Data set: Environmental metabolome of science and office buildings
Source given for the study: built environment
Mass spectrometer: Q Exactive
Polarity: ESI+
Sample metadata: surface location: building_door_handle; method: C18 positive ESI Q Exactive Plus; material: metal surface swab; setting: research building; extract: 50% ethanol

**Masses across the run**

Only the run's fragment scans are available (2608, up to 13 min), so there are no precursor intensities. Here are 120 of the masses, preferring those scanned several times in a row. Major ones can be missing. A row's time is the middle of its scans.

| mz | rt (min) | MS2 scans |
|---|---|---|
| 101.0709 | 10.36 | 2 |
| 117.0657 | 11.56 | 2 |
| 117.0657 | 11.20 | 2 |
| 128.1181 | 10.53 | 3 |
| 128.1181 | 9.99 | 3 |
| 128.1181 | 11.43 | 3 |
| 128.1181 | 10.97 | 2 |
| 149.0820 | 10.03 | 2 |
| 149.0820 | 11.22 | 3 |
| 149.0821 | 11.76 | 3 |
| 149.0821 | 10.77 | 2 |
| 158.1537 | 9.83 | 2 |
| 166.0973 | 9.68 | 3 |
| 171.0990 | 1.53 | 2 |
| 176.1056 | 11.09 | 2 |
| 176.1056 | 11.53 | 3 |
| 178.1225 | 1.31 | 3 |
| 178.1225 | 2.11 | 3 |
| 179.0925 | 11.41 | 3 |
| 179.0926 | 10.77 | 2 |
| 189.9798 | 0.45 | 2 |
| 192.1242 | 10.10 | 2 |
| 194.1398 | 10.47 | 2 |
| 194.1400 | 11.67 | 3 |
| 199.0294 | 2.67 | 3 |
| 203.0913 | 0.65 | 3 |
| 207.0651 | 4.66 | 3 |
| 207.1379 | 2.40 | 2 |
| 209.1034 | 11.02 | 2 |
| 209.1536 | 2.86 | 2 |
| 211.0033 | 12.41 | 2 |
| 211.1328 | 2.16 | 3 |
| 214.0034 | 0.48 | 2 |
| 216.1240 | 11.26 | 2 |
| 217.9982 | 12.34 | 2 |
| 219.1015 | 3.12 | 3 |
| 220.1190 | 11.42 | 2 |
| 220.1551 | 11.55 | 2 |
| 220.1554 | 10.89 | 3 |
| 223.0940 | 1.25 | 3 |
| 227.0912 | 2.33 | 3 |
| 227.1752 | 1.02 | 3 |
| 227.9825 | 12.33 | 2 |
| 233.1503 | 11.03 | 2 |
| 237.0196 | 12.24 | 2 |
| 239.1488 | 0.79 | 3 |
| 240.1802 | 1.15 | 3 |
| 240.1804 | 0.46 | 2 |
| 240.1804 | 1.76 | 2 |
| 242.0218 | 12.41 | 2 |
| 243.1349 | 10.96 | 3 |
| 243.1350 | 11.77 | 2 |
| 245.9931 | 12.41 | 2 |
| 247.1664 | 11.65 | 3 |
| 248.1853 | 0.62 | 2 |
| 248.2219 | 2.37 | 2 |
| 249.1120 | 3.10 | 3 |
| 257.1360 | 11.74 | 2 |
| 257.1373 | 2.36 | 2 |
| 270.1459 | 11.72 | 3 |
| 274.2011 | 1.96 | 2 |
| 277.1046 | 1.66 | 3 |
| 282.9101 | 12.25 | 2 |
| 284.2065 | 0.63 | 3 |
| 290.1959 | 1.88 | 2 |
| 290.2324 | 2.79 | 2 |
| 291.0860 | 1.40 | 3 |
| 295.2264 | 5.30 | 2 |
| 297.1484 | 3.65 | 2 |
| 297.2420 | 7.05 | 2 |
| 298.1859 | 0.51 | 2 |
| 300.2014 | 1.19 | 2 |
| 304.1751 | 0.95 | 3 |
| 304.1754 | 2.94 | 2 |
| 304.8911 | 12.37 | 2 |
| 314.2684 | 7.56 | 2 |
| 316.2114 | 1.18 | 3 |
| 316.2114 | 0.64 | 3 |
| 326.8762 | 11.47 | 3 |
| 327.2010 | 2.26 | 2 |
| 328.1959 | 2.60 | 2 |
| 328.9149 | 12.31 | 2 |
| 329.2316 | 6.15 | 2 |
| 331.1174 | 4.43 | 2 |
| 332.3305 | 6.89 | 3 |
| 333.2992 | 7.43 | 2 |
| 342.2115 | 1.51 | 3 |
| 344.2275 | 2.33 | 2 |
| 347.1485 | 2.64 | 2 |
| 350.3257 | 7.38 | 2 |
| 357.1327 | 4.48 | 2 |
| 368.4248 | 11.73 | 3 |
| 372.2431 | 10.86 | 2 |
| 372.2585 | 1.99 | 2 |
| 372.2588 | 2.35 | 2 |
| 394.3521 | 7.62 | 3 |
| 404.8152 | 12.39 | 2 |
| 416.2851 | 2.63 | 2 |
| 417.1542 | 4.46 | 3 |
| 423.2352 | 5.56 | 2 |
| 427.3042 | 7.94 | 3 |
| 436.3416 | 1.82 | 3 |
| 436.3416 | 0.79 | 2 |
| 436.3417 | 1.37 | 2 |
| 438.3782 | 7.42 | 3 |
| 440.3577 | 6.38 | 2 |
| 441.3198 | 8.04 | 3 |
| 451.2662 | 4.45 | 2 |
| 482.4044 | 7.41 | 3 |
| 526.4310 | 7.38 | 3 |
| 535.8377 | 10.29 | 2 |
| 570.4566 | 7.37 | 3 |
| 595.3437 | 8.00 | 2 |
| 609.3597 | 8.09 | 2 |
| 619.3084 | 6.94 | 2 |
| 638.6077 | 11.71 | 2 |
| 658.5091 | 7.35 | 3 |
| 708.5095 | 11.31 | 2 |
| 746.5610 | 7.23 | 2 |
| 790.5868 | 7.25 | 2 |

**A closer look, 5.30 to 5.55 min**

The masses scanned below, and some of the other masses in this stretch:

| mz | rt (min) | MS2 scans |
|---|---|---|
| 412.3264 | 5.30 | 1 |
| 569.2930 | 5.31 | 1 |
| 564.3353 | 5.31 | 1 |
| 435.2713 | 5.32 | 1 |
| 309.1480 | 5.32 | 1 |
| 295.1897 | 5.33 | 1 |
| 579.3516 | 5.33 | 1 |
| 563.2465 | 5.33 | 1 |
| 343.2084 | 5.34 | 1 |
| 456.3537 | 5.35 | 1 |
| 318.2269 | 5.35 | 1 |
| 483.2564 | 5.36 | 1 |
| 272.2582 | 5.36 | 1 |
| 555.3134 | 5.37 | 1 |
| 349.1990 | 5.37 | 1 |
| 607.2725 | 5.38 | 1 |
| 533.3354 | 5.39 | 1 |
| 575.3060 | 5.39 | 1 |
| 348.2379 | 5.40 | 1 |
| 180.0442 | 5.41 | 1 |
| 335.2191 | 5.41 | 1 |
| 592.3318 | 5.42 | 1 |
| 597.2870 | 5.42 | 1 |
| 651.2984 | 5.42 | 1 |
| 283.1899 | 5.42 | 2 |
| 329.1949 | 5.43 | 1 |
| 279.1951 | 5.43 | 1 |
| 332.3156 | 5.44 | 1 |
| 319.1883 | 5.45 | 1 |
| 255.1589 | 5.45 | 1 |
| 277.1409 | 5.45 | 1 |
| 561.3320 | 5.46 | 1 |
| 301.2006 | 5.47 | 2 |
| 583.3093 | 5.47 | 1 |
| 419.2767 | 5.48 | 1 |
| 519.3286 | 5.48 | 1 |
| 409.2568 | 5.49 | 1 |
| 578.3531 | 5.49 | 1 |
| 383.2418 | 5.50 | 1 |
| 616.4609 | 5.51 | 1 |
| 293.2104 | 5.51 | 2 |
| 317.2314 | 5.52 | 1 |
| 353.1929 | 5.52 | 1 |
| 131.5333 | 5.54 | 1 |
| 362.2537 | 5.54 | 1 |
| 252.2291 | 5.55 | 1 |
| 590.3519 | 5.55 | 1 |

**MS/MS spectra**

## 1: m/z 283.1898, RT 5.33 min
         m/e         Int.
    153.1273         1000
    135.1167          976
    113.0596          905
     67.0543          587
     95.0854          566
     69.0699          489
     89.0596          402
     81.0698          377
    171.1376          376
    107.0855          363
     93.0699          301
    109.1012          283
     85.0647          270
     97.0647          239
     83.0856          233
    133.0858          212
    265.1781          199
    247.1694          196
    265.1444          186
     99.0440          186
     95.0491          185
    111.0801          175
The ion is C16H27O4+.
Peak formulas, by exact mass:
  m/z 67.0543 C5H7+
  m/z 69.0699 C5H9+
  m/z 81.0698 C6H9+
  m/z 83.0856 C6H11+
  m/z 85.0647 C5H9O+ loss of C11H18O3
  m/z 93.0699 C7H9+ loss of C9H18O4
  m/z 95.0491 C6H7O+ loss of C10H20O3
  m/z 95.0854 C7H11+ loss of C9H16O4
  m/z 97.0647 C6H9O+ loss of C10H18O3
  m/z 99.0440 C5H7O2+ loss of C11H20O2
  m/z 107.0855 C8H11+ loss of C8H16O4
  m/z 109.1012 C8H13+ loss of C8H14O4
  m/z 111.0801 C7H11O+ loss of C9H16O3
  m/z 113.0596 C6H9O2+ loss of C10H18O2
  m/z 135.1167 C10H15+ loss of C6H12O4
  m/z 153.1273 C10H17O+ loss of C6H10O3
  m/z 171.1376 C10H19O2+ loss of C6H8O2
  m/z 247.1694 C16H23O2+ loss of 2 H2O

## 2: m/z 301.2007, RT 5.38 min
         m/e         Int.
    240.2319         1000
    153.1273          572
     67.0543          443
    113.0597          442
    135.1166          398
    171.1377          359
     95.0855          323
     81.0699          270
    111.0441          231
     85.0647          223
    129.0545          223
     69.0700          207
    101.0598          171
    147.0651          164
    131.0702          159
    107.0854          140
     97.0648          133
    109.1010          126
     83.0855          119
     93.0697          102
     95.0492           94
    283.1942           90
Tentative composition C16H29O5+.
Peak formulas, by exact mass:
  m/z 67.0543 C5H7+
  m/z 69.0700 C5H9+
  m/z 81.0699 C6H9+
  m/z 83.0855 C6H11+
  m/z 85.0647 C5H9O+
  m/z 93.0697 C7H9+
  m/z 95.0492 C6H7O+
  m/z 95.0855 C7H11+
  m/z 97.0648 C6H9O+
  m/z 101.0598 C5H9O2+
  m/z 107.0854 C8H11+ loss of C8H18O5
  m/z 109.1010 C8H13+ loss of C8H16O5
  m/z 111.0441 C6H7O2+ loss of C10H22O3
  m/z 113.0597 C6H9O2+ loss of C10H20O3
  m/z 129.0545 C6H9O3+ loss of C10H20O2
  m/z 131.0702 C6H11O3+ loss of C10H18O2
  m/z 135.1166 C10H15+ loss of C6H14O5
  m/z 147.0651 C6H11O4+ loss of C10H18O
  m/z 153.1273 C10H17O+ loss of C6H12O4
  m/z 171.1377 C10H19O2+ loss of C6H10O3

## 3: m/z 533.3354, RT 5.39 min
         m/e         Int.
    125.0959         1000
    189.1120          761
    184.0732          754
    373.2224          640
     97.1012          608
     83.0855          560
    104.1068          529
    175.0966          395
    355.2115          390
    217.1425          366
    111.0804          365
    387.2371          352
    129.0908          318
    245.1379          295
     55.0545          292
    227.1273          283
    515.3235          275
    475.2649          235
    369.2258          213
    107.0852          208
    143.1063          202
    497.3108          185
Losses from the precursor: H2O to 515.3235. Candidate ion formulas, none certain: C26H50N2O7P+ 0.55; C25H49N4O6S+ 0.13. Top candidate: [M+H]+ of C26H49N2O7P. Under C26H50N2O7P+: peaks explained: 515.3235 C26H48N2O6P+, 227.1273 C12H19O4+, 217.1425 C11H21O4+, 189.1120 C9H17O4+, 184.0732 C5H15NO4P+, 175.0966 C8H15O4+, 143.1063 C8H15O2+, 129.0908 C7H13O2+, 125.0959 C8H13O+, 111.0804 C7H11O+, 107.0852 C8H11+, 104.1068 C5H14NO+, 97.1012 C7H13+, 83.0855 C6H11+, 55.0545 C4H7+. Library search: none.

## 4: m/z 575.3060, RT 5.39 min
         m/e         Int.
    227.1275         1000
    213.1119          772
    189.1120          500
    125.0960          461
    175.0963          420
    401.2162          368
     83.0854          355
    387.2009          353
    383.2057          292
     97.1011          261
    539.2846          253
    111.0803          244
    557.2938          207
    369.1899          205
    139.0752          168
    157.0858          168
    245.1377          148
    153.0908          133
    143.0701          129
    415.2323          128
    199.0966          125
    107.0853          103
Tentative composition C28H47O12+.
Peak formulas, by exact mass:
  m/z 83.0854 C6H11+
  m/z 97.1011 C7H13+
  m/z 107.0853 C8H11+
  m/z 111.0803 C7H11O+
  m/z 125.0960 C8H13O+
  m/z 139.0752 C8H11O2+
  m/z 143.0701 C7H11O3+
  m/z 153.0908 C9H13O2+
  m/z 157.0858 C8H13O3+
  m/z 175.0963 C8H15O4+
  m/z 189.1120 C9H17O4+
  m/z 199.0966 C10H15O4+
  m/z 213.1119 C11H17O4+
  m/z 227.1275 C12H19O4+
  m/z 245.1377 C12H21O5+
  m/z 369.1899 C19H29O7+
  m/z 383.2057 C20H31O7+ loss of C8H16O5
  m/z 387.2009 C19H31O8+ loss of C9H16O4
  m/z 401.2162 C20H33O8+ loss of C8H14O4
  m/z 415.2323 C21H35O8+ loss of C7H12O4
  m/z 539.2846 C28H43O10+ loss of 2 H2O
  m/z 557.2938 C28H45O11+ loss of H2O

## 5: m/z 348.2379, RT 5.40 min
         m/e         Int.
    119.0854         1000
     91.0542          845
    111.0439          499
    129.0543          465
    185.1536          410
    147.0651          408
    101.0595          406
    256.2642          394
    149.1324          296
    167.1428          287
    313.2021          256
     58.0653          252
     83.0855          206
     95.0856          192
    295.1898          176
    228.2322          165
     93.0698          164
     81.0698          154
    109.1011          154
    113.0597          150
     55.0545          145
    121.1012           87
The ion is C17H34NO6+. Likely class: Fatty Acyls.
Peak formulas, by exact mass:
  m/z 55.0545 C4H7+
  m/z 81.0698 C6H9+
  m/z 83.0855 C6H11+
  m/z 91.0542 C7H7+
  m/z 93.0698 C7H9+
  m/z 95.0856 C7H11+
  m/z 101.0595 C5H9O2+
  m/z 109.1011 C8H13+
  m/z 111.0439 C6H7O2+
  m/z 113.0597 C6H9O2+
  m/z 119.0854 C9H11+
  m/z 121.1012 C9H13+
  m/z 129.0543 C6H9O3+
  m/z 147.0651 C6H11O4+
  m/z 149.1324 C11H17+
  m/z 167.1428 C11H19O+ loss of C6H15NO5
  m/z 185.1536 C11H21O2+ loss of C6H13NO4
  m/z 228.2322 C14H30NO+ loss of C3H4O5
  m/z 295.1898 C17H27O4+ loss of 2 H2O + NH3

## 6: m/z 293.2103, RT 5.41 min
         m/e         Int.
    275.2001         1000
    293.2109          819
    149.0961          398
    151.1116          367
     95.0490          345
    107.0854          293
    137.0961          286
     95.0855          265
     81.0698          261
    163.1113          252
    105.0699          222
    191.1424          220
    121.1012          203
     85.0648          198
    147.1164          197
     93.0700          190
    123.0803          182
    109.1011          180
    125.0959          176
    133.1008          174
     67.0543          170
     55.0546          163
The ion is C18H29O3+.
Peak formulas, by exact mass:
  m/z 55.0546 C4H7+
  m/z 67.0543 C5H7+
  m/z 81.0698 C6H9+
  m/z 85.0648 C5H9O+
  m/z 93.0700 C7H9+
  m/z 95.0490 C6H7O+ loss of C12H22O2
  m/z 95.0855 C7H11+ loss of C11H18O3
  m/z 105.0699 C8H9+ loss of C10H20O3
  m/z 107.0854 C8H11+ loss of C10H18O3
  m/z 109.1011 C8H13+ loss of C10H16O3
  m/z 121.1012 C9H13+ loss of C9H16O3
  m/z 123.0803 C8H11O+ loss of C10H18O2
  m/z 125.0959 C8H13O+ loss of C10H16O2
  m/z 133.1008 C10H13+ loss of C8H16O3
  m/z 137.0961 C9H13O+ loss of C9H16O2
  m/z 147.1164 C11H15+ loss of C7H14O3
  m/z 149.0961 C10H13O+ loss of C8H16O2
  m/z 151.1116 C10H15O+ loss of C8H14O2
  m/z 163.1113 C11H15O+ loss of C7H14O2
  m/z 191.1424 C13H19O+ loss of C5H10O2
  m/z 275.2001 C18H27O2+ loss of H2O
  m/z 293.2109 precursor

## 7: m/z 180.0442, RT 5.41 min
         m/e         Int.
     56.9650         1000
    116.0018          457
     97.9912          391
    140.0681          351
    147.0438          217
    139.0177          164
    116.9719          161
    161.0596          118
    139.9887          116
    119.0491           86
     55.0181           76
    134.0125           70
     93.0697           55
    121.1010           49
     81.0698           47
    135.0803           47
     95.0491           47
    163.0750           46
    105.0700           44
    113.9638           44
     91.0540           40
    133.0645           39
Low-mass fragments fit 55.0181 C3H3O+. No formula scored well. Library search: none.

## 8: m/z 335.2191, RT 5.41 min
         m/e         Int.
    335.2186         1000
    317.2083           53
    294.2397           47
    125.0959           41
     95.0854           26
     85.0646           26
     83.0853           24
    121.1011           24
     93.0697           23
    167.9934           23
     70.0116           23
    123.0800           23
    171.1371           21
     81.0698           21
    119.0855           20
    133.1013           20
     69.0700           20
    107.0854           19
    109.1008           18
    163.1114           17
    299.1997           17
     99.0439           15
Tentative composition C18H32NaO4+.
Peak formulas, by exact mass:
  m/z 69.0700 C5H9+
  m/z 81.0698 C6H9+
  m/z 83.0853 C6H11+
  m/z 85.0646 C5H9O+
  m/z 93.0697 C7H9+
  m/z 95.0854 C7H11+
  m/z 99.0439 C5H7O2+
  m/z 107.0854 C8H11+
  m/z 109.1008 C8H13+
  m/z 119.0855 C9H11+
  m/z 121.1011 C9H13+
  m/z 123.0800 C8H11O+
  m/z 125.0959 C8H13O+
  m/z 133.1013 C10H13+
  m/z 163.1114 C11H15O+
  m/z 171.1371 C10H19O2+ loss of C8H13NaO2
  m/z 317.2083 C18H30NaO3+ loss of H2O
  m/z 335.2186 precursor

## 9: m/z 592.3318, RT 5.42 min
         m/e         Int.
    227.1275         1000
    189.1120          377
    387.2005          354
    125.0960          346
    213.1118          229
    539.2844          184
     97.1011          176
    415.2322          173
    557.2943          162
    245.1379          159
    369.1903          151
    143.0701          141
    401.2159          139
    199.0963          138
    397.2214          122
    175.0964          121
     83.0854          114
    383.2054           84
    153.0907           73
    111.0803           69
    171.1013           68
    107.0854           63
Tentative composition C28H50NO12+.
Peak formulas, by exact mass:
  m/z 83.0854 C6H11+
  m/z 97.1011 C7H13+
  m/z 107.0854 C8H11+
  m/z 111.0803 C7H11O+
  m/z 125.0960 C8H13O+
  m/z 143.0701 C7H11O3+
  m/z 153.0907 C9H13O2+
  m/z 171.1013 C9H15O3+
  m/z 175.0964 C8H15O4+
  m/z 189.1120 C9H17O4+
  m/z 199.0963 C10H15O4+
  m/z 213.1118 C11H17O4+
  m/z 227.1275 C12H19O4+
  m/z 245.1379 C12H21O5+
  m/z 369.1903 C19H29O7+
  m/z 383.2054 C20H31O7+
  m/z 387.2005 C19H31O8+
  m/z 397.2214 C21H33O7+ loss of C7H17NO5
  m/z 401.2159 C20H33O8+ loss of C8H17NO4
  m/z 415.2322 C21H35O8+ loss of C7H15NO4
  m/z 539.2844 C28H43O10+ loss of 2 H2O + NH3
  m/z 557.2943 C28H45O11+ loss of H2O + NH3

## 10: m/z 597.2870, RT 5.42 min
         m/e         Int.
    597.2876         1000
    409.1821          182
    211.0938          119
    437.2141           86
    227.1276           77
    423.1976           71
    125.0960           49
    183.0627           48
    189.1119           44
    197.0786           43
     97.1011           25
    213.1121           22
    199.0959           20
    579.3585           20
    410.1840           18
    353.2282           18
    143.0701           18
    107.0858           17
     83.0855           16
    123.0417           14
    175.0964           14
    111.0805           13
Tentative composition C28H46NaO12+.
Peak formulas, by exact mass:
  m/z 83.0855 C6H11+
  m/z 97.1011 C7H13+
  m/z 107.0858 C8H11+
  m/z 111.0805 C7H11O+
  m/z 123.0417 C5H8NaO2+
  m/z 125.0960 C8H13O+
  m/z 143.0701 C7H11O3+
  m/z 175.0964 C8H15O4+
  m/z 183.0627 C7H12NaO4+
  m/z 189.1119 C9H17O4+
  m/z 197.0786 C8H14NaO4+
  m/z 199.0959 C10H15O4+
  m/z 211.0938 C9H16NaO4+
  m/z 213.1121 C11H17O4+
  m/z 227.1276 C12H19O4+
  m/z 353.2282 C18H34NaO5+
  m/z 409.1821 C19H30NaO8+ loss of C9H16O4
  m/z 423.1976 C20H32NaO8+ loss of C8H14O4
  m/z 437.2141 C21H34NaO8+ loss of C7H12O4
  m/z 597.2876 precursor

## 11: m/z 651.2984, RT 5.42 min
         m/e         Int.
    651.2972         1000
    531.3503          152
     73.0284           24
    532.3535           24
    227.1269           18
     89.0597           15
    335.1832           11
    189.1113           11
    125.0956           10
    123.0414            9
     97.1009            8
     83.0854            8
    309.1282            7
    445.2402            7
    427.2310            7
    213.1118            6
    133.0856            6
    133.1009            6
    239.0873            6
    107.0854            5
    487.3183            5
Low-mass fragments fit 97.1009 C7H13+, 89.0597 C4H9O2+, 83.0854 C6H11+, 73.0284 C3H5O2+. No formula scored well. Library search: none.

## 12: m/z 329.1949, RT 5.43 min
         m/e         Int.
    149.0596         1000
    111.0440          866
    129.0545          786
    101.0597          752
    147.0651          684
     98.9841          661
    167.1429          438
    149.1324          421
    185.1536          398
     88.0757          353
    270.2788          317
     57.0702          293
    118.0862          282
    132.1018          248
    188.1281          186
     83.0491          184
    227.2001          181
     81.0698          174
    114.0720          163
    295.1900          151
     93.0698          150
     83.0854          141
Tentative composition C17H29O6+.
Peak formulas, by exact mass:
  m/z 57.0702 C4H9+
  m/z 81.0698 C6H9+
  m/z 83.0491 C5H7O+
  m/z 83.0854 C6H11+
  m/z 93.0698 C7H9+
  m/z 101.0597 C5H9O2+
  m/z 111.0440 C6H7O2+
  m/z 129.0545 C6H9O3+
  m/z 147.0651 C6H11O4+ loss of C11H18O2
  m/z 149.0596 C9H9O2+
  m/z 149.1324 C11H17+ loss of C6H12O6
  m/z 167.1429 C11H19O+ loss of C6H10O5
  m/z 185.1536 C11H21O2+ loss of C6H8O4
  m/z 227.2001 C14H27O2+ loss of C3H2O4

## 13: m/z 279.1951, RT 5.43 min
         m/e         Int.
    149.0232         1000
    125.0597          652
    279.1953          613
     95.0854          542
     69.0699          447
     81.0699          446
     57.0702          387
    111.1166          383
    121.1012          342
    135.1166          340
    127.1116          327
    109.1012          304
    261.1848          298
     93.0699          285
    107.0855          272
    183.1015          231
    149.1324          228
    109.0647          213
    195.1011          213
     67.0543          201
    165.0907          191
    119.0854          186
Ion C17H27O3+, likely [M+H]+ of C17H26O3; structure open.
Peak formulas, by exact mass:
  m/z 57.0702 C4H9+
  m/z 67.0543 C5H7+
  m/z 69.0699 C5H9+
  m/z 81.0699 C6H9+ loss of C11H18O3
  m/z 93.0699 C7H9+ loss of C10H18O3
  m/z 95.0854 C7H11+ loss of C10H16O3
  m/z 107.0855 C8H11+ loss of C9H16O3
  m/z 109.0647 C7H9O+ loss of C10H18O2
  m/z 109.1012 C8H13+ loss of C9H14O3
  m/z 111.1166 C8H15+ loss of C9H12O3
  m/z 119.0854 C9H11+ loss of C8H16O3
  m/z 121.1012 C9H13+ loss of C8H14O3
  m/z 125.0597 C7H9O2+ loss of C10H18O
  m/z 127.1116 C8H15O+ loss of C9H12O2
  m/z 135.1166 C10H15+ loss of C7H12O3
  m/z 149.1324 C11H17+ loss of C6H10O3
  m/z 165.0907 C10H13O2+ loss of C7H14O
  m/z 183.1015 C10H15O3+ loss of C7H12
  m/z 195.1011 C11H15O3+ loss of C6H12
  m/z 261.1848 C17H25O2+ loss of H2O
  m/z 279.1953 precursor

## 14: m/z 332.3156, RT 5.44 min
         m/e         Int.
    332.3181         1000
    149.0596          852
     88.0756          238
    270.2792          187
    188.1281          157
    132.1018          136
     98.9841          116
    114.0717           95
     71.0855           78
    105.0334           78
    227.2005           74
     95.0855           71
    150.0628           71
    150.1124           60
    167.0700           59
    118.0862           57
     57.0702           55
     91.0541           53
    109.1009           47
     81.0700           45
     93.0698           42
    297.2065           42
Low-mass fragments fit 150.1124 C6H16NO3+, 132.1018 C6H14NO2+, 118.0862 C5H12NO2+, 109.1009 C8H13+, 95.0855 C7H11+, 91.0541 C7H7+, 88.0756 C4H10NO+, 81.0700 C6H9+, 71.0855 C5H11+, 57.0702 C4H9+. Candidate ion formulas, none certain: C19H42NO3+ 0.36. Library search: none.

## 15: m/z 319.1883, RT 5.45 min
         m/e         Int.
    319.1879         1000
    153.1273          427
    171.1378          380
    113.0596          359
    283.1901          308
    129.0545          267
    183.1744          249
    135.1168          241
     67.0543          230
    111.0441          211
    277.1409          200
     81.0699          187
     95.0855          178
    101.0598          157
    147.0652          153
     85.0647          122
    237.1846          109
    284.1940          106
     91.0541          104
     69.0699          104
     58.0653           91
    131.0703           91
Tentative composition C17H28NaO4+. Another ion of the same compound would help confirm this.
Peak formulas, by exact mass:
  m/z 67.0543 C5H7+
  m/z 69.0699 C5H9+
  m/z 81.0699 C6H9+
  m/z 85.0647 C5H9O+
  m/z 91.0541 C7H7+
  m/z 95.0855 C7H11+
  m/z 101.0598 C5H9O2+
  m/z 111.0441 C6H7O2+
  m/z 113.0596 C6H9O2+
  m/z 129.0545 C6H9O3+ loss of C11H19NaO
  m/z 131.0703 C6H11O3+ loss of C11H17NaO
  m/z 135.1168 C10H15+ loss of C7H13NaO4
  m/z 147.0652 C6H11O4+ loss of C11H17Na
  m/z 153.1273 C10H17O+ loss of C7H11NaO3
  m/z 171.1378 C10H19O2+ loss of C7H9NaO2
  m/z 183.1744 C12H23O+ loss of C5H5NaO3
  m/z 237.1846 C15H25O2+ loss of C2H3NaO2
  m/z 277.1409 C14H22NaO4+ loss of C3H6
  m/z 283.1901 C16H27O4+ loss of CHNa
  m/z 319.1879 precursor

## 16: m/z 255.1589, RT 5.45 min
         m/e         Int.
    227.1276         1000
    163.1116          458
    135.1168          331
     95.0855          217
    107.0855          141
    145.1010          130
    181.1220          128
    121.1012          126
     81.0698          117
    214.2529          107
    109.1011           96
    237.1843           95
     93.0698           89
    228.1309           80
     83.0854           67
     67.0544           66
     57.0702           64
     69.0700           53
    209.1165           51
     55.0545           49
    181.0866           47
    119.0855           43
The ion is C14H23O4+.
Peak formulas, by exact mass:
  m/z 55.0545 C4H7+
  m/z 57.0702 C4H9+ loss of C10H14O4
  m/z 67.0544 C5H7+ loss of C9H16O4
  m/z 69.0700 C5H9+ loss of C9H14O4
  m/z 81.0698 C6H9+ loss of C8H14O4
  m/z 83.0854 C6H11+ loss of C8H12O4
  m/z 93.0698 C7H9+ loss of C7H14O4
  m/z 95.0855 C7H11+ loss of C7H12O4
  m/z 107.0855 C8H11+ loss of C6H12O4
  m/z 109.1011 C8H13+ loss of C6H10O4
  m/z 119.0855 C9H11+ loss of C5H12O4
  m/z 121.1012 C9H13+ loss of C5H10O4
  m/z 135.1168 C10H15+ loss of C4H8O4
  m/z 145.1010 C11H13+
  m/z 163.1116 C11H15O+ loss of C3H8O3
  m/z 181.0866 C10H13O3+ loss of C4H10O
  m/z 181.1220 C11H17O2+ loss of C3H6O2
  m/z 209.1165 C12H17O3+ loss of C2H6O
  m/z 227.1276 C12H19O4+ loss of C2H4

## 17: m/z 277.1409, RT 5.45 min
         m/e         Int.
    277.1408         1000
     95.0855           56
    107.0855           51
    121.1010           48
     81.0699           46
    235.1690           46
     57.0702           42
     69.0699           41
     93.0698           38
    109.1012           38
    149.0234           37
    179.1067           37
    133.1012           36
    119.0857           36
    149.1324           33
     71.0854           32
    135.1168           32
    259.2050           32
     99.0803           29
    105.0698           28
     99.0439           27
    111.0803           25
Ion C14H22NaO4+, likely [M+Na]+ of C14H22O4; structure open.
Peak formulas, by exact mass:
  m/z 57.0702 C4H9+
  m/z 69.0699 C5H9+
  m/z 71.0854 C5H11+
  m/z 81.0699 C6H9+ loss of C8H13NaO4
  m/z 93.0698 C7H9+ loss of C7H13NaO4
  m/z 95.0855 C7H11+ loss of C7H11NaO4
  m/z 99.0439 C5H7O2+ loss of C9H15NaO2
  m/z 99.0803 C6H11O+ loss of C8H11NaO3
  m/z 105.0698 C8H9+ loss of C6H13NaO4
  m/z 107.0855 C8H11+ loss of C6H11NaO4
  m/z 109.1012 C8H13+ loss of C6H9NaO4
  m/z 111.0803 C7H11O+ loss of C7H11NaO3
  m/z 119.0857 C9H11+ loss of C5H11NaO4
  m/z 121.1010 C9H13+ loss of C5H9NaO4
  m/z 133.1012 C10H13+ loss of C4H9NaO4
  m/z 135.1168 C10H15+ loss of C4H7NaO4
  m/z 149.1324 C11H17+ loss of C3H5NaO4
  m/z 179.1067 C11H15O2+ loss of C3H7NaO2
  m/z 277.1408 precursor

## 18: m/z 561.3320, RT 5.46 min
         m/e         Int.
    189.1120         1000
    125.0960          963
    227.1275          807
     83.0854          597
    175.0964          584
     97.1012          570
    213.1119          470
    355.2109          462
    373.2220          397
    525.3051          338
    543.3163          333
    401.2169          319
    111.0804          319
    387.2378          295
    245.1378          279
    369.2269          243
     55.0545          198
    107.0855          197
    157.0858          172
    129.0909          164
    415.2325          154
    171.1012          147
Low-mass fragments fit 171.1012 C9H15O3+, 157.0858 C8H13O3+, 129.0909 C7H13O2+, 125.0960 C8H13O+, 111.0804 C7H11O+, 107.0855 C8H11+, 97.1012 C7H13+, 83.0854 C6H11+, 55.0545 C4H7+. No formula scored well. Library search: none.

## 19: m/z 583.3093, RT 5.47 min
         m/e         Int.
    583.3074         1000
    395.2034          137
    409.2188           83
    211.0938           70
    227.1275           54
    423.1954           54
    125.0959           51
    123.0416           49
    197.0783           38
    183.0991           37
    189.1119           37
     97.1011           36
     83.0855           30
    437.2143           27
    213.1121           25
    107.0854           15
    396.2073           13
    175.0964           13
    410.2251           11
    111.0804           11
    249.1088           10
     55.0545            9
Tentative composition C28H48NaO11+.
Peak formulas, by exact mass:
  m/z 55.0545 C4H7+
  m/z 83.0855 C6H11+
  m/z 97.1011 C7H13+
  m/z 107.0854 C8H11+
  m/z 111.0804 C7H11O+
  m/z 123.0416 C5H8NaO2+
  m/z 125.0959 C8H13O+
  m/z 175.0964 C8H15O4+
  m/z 183.0991 C8H16NaO3+
  m/z 189.1119 C9H17O4+
  m/z 197.0783 C8H14NaO4+
  m/z 211.0938 C9H16NaO4+
  m/z 213.1121 C11H17O4+
  m/z 227.1275 C12H19O4+
  m/z 249.1088 C12H18NaO4+
  m/z 395.2034 C19H32NaO7+ loss of C9H16O4
  m/z 409.2188 C20H34NaO7+ loss of C8H14O4
  m/z 437.2143 C21H34NaO8+ loss of C7H14O3
  m/z 583.3074 precursor

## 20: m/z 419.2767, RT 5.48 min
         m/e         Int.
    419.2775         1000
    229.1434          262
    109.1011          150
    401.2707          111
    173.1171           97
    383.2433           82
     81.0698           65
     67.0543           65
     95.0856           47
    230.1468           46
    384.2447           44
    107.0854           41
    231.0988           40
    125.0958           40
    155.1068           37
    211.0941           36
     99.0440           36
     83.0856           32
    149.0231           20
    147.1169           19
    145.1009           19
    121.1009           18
Tentative composition C23H40NaO5+. A better scan would help confirm this.
Chance of each structure for C23H40O5 [M+Na]+:
  CC1CCC2C3(C)COC(C)(C)OC3CCC2(C)C12CCC(CO)(CCO)O2 (0.07)
  CCC1OC(=O)C(C)C2OC(C)(C)OC(C(C)CC(C)C(O)C=CC1C)C2C (0.05)
  none of these (0.88)
Peak formulas, by exact mass:
  m/z 67.0543 C5H7+
  m/z 81.0698 C6H9+
  m/z 83.0856 C6H11+
  m/z 95.0856 C7H11+
  m/z 99.0440 C5H7O2+
  m/z 107.0854 C8H11+
  m/z 109.1011 C8H13+
  m/z 121.1009 C9H13+
  m/z 125.0958 C8H13O+
  m/z 145.1009 C11H13+
  m/z 147.1169 C11H15+
  m/z 149.0231 C8H5O3+
  m/z 155.1068 C9H15O2+
  m/z 173.1171 C9H17O3+
  m/z 211.0941 C9H16NaO4+
  m/z 229.1434 C12H21O4+ loss of C11H19NaO
  m/z 231.0988 C12H16NaO3+ loss of C11H24O2
  m/z 419.2775 precursor

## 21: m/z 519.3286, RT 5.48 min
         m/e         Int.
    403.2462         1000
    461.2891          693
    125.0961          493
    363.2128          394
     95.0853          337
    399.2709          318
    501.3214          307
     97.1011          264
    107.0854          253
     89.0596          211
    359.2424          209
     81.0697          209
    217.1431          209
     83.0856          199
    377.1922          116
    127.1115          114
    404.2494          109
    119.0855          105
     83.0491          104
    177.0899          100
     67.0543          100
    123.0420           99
Candidate ion formulas, none certain: C28H48NaO7+ 0.63. Top candidate: [M+Na]+ of C28H48O7. Under C28H48NaO7+: fragment formulas: 403.2462 C22H36NaO5+, 399.2709 C20H40NaO6+, 377.1922 C19H30NaO6+, 363.2128 C19H32NaO5+, 359.2424 C19H35O6+, 217.1431 C11H21O4+, 177.0899 C11H13O2+, 127.1115 C8H15O+, 125.0961 C8H13O+, 123.0420 C5H8NaO2+, 119.0855 C9H11+, 107.0854 C8H11+, 97.1011 C7H13+, 95.0853 C7H11+, 83.0856 C6H11+, 83.0491 C5H7O+, 81.0697 C6H9+, 67.0543 C5H7+. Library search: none.

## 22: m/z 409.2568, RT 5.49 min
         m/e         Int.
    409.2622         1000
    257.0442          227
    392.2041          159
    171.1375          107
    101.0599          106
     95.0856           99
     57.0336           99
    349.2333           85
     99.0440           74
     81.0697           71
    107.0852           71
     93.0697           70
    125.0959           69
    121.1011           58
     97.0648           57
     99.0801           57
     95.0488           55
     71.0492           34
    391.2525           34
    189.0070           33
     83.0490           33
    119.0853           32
Low-mass fragments fit 125.0959 C8H13O+, 121.1011 C9H13+, 119.0853 C9H11+, 107.0852 C8H11+, 101.0599 C5H9O2+, 99.0801 C6H11O+, 99.0440 C5H7O2+, 97.0648 C6H9O+, 95.0856 C7H11+, 95.0488 C6H7O+, 93.0697 C7H9+, 83.0490 C5H7O+, 81.0697 C6H9+, 71.0492 C4H7O+, 57.0336 C3H5O+. No formula scored well. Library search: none.

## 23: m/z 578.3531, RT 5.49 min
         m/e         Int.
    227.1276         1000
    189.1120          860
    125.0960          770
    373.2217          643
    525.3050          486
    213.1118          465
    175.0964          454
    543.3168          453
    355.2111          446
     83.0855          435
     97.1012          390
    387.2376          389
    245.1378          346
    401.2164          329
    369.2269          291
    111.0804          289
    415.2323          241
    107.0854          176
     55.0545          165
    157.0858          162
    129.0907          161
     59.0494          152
Tentative composition C28H52NO11+.
Peak formulas, by exact mass:
  m/z 55.0545 C4H7+
  m/z 59.0494 C3H7O+
  m/z 83.0855 C6H11+
  m/z 97.1012 C7H13+
  m/z 107.0854 C8H11+
  m/z 111.0804 C7H11O+
  m/z 125.0960 C8H13O+
  m/z 129.0907 C7H13O2+
  m/z 157.0858 C8H13O3+
  m/z 175.0964 C8H15O4+
  m/z 189.1120 C9H17O4+
  m/z 213.1118 C11H17O4+
  m/z 227.1276 C12H19O4+
  m/z 245.1378 C12H21O5+
  m/z 355.2111 C19H31O6+
  m/z 369.2269 C20H33O6+
  m/z 373.2217 C19H33O7+
  m/z 387.2376 C20H35O7+ loss of C8H17NO4
  m/z 401.2164 C20H33O8+ loss of C8H19NO3
  m/z 415.2323 C21H35O8+ loss of C7H17NO3
  m/z 525.3050 C28H45O9+ loss of 2 H2O + NH3
  m/z 543.3168 C28H47O10+ loss of H2O + NH3

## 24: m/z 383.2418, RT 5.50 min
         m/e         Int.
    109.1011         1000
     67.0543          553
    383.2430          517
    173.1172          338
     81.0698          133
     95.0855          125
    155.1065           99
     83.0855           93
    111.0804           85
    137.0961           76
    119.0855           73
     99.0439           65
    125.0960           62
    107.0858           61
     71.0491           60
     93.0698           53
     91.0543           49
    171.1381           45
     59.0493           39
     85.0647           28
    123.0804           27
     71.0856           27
Tentative composition C21H35O6+. Another ion of the same compound would help confirm this.
Peak formulas, by exact mass:
  m/z 67.0543 C5H7+
  m/z 71.0491 C4H7O+
  m/z 81.0698 C6H9+
  m/z 83.0855 C6H11+
  m/z 91.0543 C7H7+
  m/z 93.0698 C7H9+
  m/z 95.0855 C7H11+
  m/z 99.0439 C5H7O2+
  m/z 107.0858 C8H11+
  m/z 109.1011 C8H13+
  m/z 111.0804 C7H11O+
  m/z 119.0855 C9H11+
  m/z 125.0960 C8H13O+
  m/z 137.0961 C9H13O+
  m/z 155.1065 C9H15O2+
  m/z 171.1381 C10H19O2+
  m/z 173.1172 C9H17O3+
  m/z 383.2430 precursor

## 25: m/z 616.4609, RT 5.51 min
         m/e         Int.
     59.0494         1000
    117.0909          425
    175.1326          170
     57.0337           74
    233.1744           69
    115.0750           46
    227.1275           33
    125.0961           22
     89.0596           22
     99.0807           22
[M+NH4]+ of C30H62O11, probably PPG (10), CC(O)COC(C)COC(C)COC(C)COC(C)COC(C)COC(C)COC(C)COC(C)COC(C)CO. Likely class: Organooxygen compounds.
Chance of each structure for C30H62O11 [M+NH4]+:
  PPG (10), CC(O)COC(C)COC(C)COC(C)COC(C)COC(C)COC(C)COC(C)COC(C)COC(C)CO (0.81)
  CC(O)COC(C)COC(C)COC(C)COC(C)COCC(C)OCC(C)OCC(C)OCC(C)OCC(C)O (0.06)
  none of these (0.13)
Peak formulas, by exact mass:
  m/z 57.0337 C3H5O+
  m/z 59.0494 C3H7O+
  m/z 115.0750 C6H11O2+
  m/z 117.0909 C6H13O2+
  m/z 175.1326 C9H19O3+
  m/z 233.1744 C12H25O4+

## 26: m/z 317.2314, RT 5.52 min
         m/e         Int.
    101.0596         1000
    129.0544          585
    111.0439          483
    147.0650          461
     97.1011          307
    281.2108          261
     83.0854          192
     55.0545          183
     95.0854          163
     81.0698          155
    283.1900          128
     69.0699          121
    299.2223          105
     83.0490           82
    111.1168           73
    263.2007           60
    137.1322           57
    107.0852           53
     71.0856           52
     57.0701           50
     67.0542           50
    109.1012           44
Ion C17H33O5+, likely [M+H]+ of C17H32O5; structure open.
Peak formulas, by exact mass:
  m/z 55.0545 C4H7+
  m/z 57.0701 C4H9+
  m/z 67.0542 C5H7+
  m/z 69.0699 C5H9+
  m/z 71.0856 C5H11+
  m/z 81.0698 C6H9+
  m/z 83.0490 C5H7O+
  m/z 83.0854 C6H11+
  m/z 95.0854 C7H11+
  m/z 97.1011 C7H13+
  m/z 101.0596 C5H9O2+
  m/z 107.0852 C8H11+
  m/z 109.1012 C8H13+
  m/z 111.0439 C6H7O2+
  m/z 111.1168 C8H15+
  m/z 129.0544 C6H9O3+ loss of C11H24O2
  m/z 137.1322 C10H17+ loss of C7H16O5
  m/z 147.0650 C6H11O4+ loss of C11H22O
  m/z 263.2007 C17H27O2+ loss of 3 H2O
  m/z 281.2108 C17H29O3+ loss of 2 H2O
  m/z 283.1900 C16H27O4+
  m/z 299.2223 C17H31O4+ loss of H2O

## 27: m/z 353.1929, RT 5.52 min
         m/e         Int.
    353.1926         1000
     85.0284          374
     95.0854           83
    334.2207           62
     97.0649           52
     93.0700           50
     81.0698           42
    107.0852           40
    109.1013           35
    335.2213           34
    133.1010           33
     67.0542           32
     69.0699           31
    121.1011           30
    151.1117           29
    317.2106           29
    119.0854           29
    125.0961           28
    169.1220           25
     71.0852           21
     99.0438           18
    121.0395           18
The ion is C17H30NaO6+. Another ion of the same compound would help confirm this.
Peak formulas, by exact mass:
  m/z 67.0542 C5H7+
  m/z 69.0699 C5H9+
  m/z 71.0852 C5H11+
  m/z 81.0698 C6H9+
  m/z 85.0284 C4H5O2+
  m/z 93.0700 C7H9+
  m/z 95.0854 C7H11+
  m/z 97.0649 C6H9O+
  m/z 99.0438 C5H7O2+
  m/z 107.0852 C8H11+
  m/z 109.1013 C8H13+
  m/z 119.0854 C9H11+
  m/z 121.1011 C9H13+
  m/z 125.0961 C8H13O+
  m/z 133.1010 C10H13+
  m/z 151.1117 C10H15O+
  m/z 169.1220 C10H17O2+ loss of C7H13NaO4
  m/z 353.1926 precursor

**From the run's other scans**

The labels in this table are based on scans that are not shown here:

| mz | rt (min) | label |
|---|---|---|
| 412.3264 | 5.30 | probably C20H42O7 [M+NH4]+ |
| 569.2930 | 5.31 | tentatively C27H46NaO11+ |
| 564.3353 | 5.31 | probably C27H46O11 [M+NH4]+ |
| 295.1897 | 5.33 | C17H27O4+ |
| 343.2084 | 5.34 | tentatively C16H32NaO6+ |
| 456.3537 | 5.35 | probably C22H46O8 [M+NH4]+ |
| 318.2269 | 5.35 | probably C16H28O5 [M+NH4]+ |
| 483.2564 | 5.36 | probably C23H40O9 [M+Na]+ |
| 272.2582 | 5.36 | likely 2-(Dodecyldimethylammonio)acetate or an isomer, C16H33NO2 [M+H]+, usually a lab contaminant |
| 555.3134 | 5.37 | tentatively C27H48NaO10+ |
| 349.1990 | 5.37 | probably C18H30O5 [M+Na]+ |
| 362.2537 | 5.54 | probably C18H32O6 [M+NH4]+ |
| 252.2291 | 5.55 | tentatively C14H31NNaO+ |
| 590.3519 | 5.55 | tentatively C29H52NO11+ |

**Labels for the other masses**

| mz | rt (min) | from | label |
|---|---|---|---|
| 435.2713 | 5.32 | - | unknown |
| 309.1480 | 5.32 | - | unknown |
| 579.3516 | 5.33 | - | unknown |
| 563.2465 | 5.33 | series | probably a PEG-type polymer or detergent, in a series 44.026 Da apart in neutral mass |
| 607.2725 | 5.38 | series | probably a PEG-type polymer or detergent, in a series 44.026 Da apart in neutral mass |
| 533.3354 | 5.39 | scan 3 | unknown |
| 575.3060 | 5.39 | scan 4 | tentatively C28H47O12+ |
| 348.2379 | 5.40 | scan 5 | C17H34NO6+ |
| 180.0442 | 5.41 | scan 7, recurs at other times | unknown (perhaps background, or a peak's tail) |
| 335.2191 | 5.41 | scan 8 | tentatively C18H32NaO4+ |
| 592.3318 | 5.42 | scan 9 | tentatively C28H50NO12+ |
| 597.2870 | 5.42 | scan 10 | tentatively C28H46NaO12+ |
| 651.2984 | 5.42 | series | probably a PEG-type polymer or detergent, in a series 44.026 Da apart in neutral mass |
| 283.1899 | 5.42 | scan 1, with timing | probably [M+H-H2O]+ of the molecule that gives 318.2269 (C16H28O5) |
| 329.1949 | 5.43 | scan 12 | tentatively C17H29O6+ |
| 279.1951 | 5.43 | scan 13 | probably C17H26O3 [M+H]+ |
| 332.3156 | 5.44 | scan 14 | unknown |
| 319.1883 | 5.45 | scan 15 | tentatively C17H28NaO4+ |
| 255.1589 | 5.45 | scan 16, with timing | probably [M+H]+ of the molecule that gives 277.1409 (C14H22O4) |
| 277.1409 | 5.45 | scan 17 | probably C14H22O4 [M+Na]+ |
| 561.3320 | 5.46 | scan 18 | unknown |
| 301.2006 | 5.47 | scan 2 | tentatively C16H29O5+ |
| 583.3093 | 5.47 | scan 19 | tentatively C28H48NaO11+ |
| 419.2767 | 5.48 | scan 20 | tentatively C23H40NaO5+ |
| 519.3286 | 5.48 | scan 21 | unknown |
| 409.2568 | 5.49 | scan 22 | unknown |
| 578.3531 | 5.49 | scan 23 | tentatively C28H52NO11+ |
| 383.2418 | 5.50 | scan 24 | tentatively C21H35O6+ |
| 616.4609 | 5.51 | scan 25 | likely PPG (10), C30H62O11 [M+NH4]+, usually a lab contaminant |
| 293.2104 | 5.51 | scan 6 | C18H29O3+ |
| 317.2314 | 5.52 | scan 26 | probably C17H32O5 [M+H]+ |
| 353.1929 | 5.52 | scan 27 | probably C17H30NaO6+ |
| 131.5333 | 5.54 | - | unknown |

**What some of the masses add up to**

- At 5.35 min, 2 masses probably come from one molecule, C16H28O5: 318.2269 [M+NH4]+ and 283.1899 [M+H-H2O]+.
- At 5.45 min, 2 masses probably come from one molecule, C14H22O4: 277.1409 [M+Na]+ and 255.1589 [M+H]+.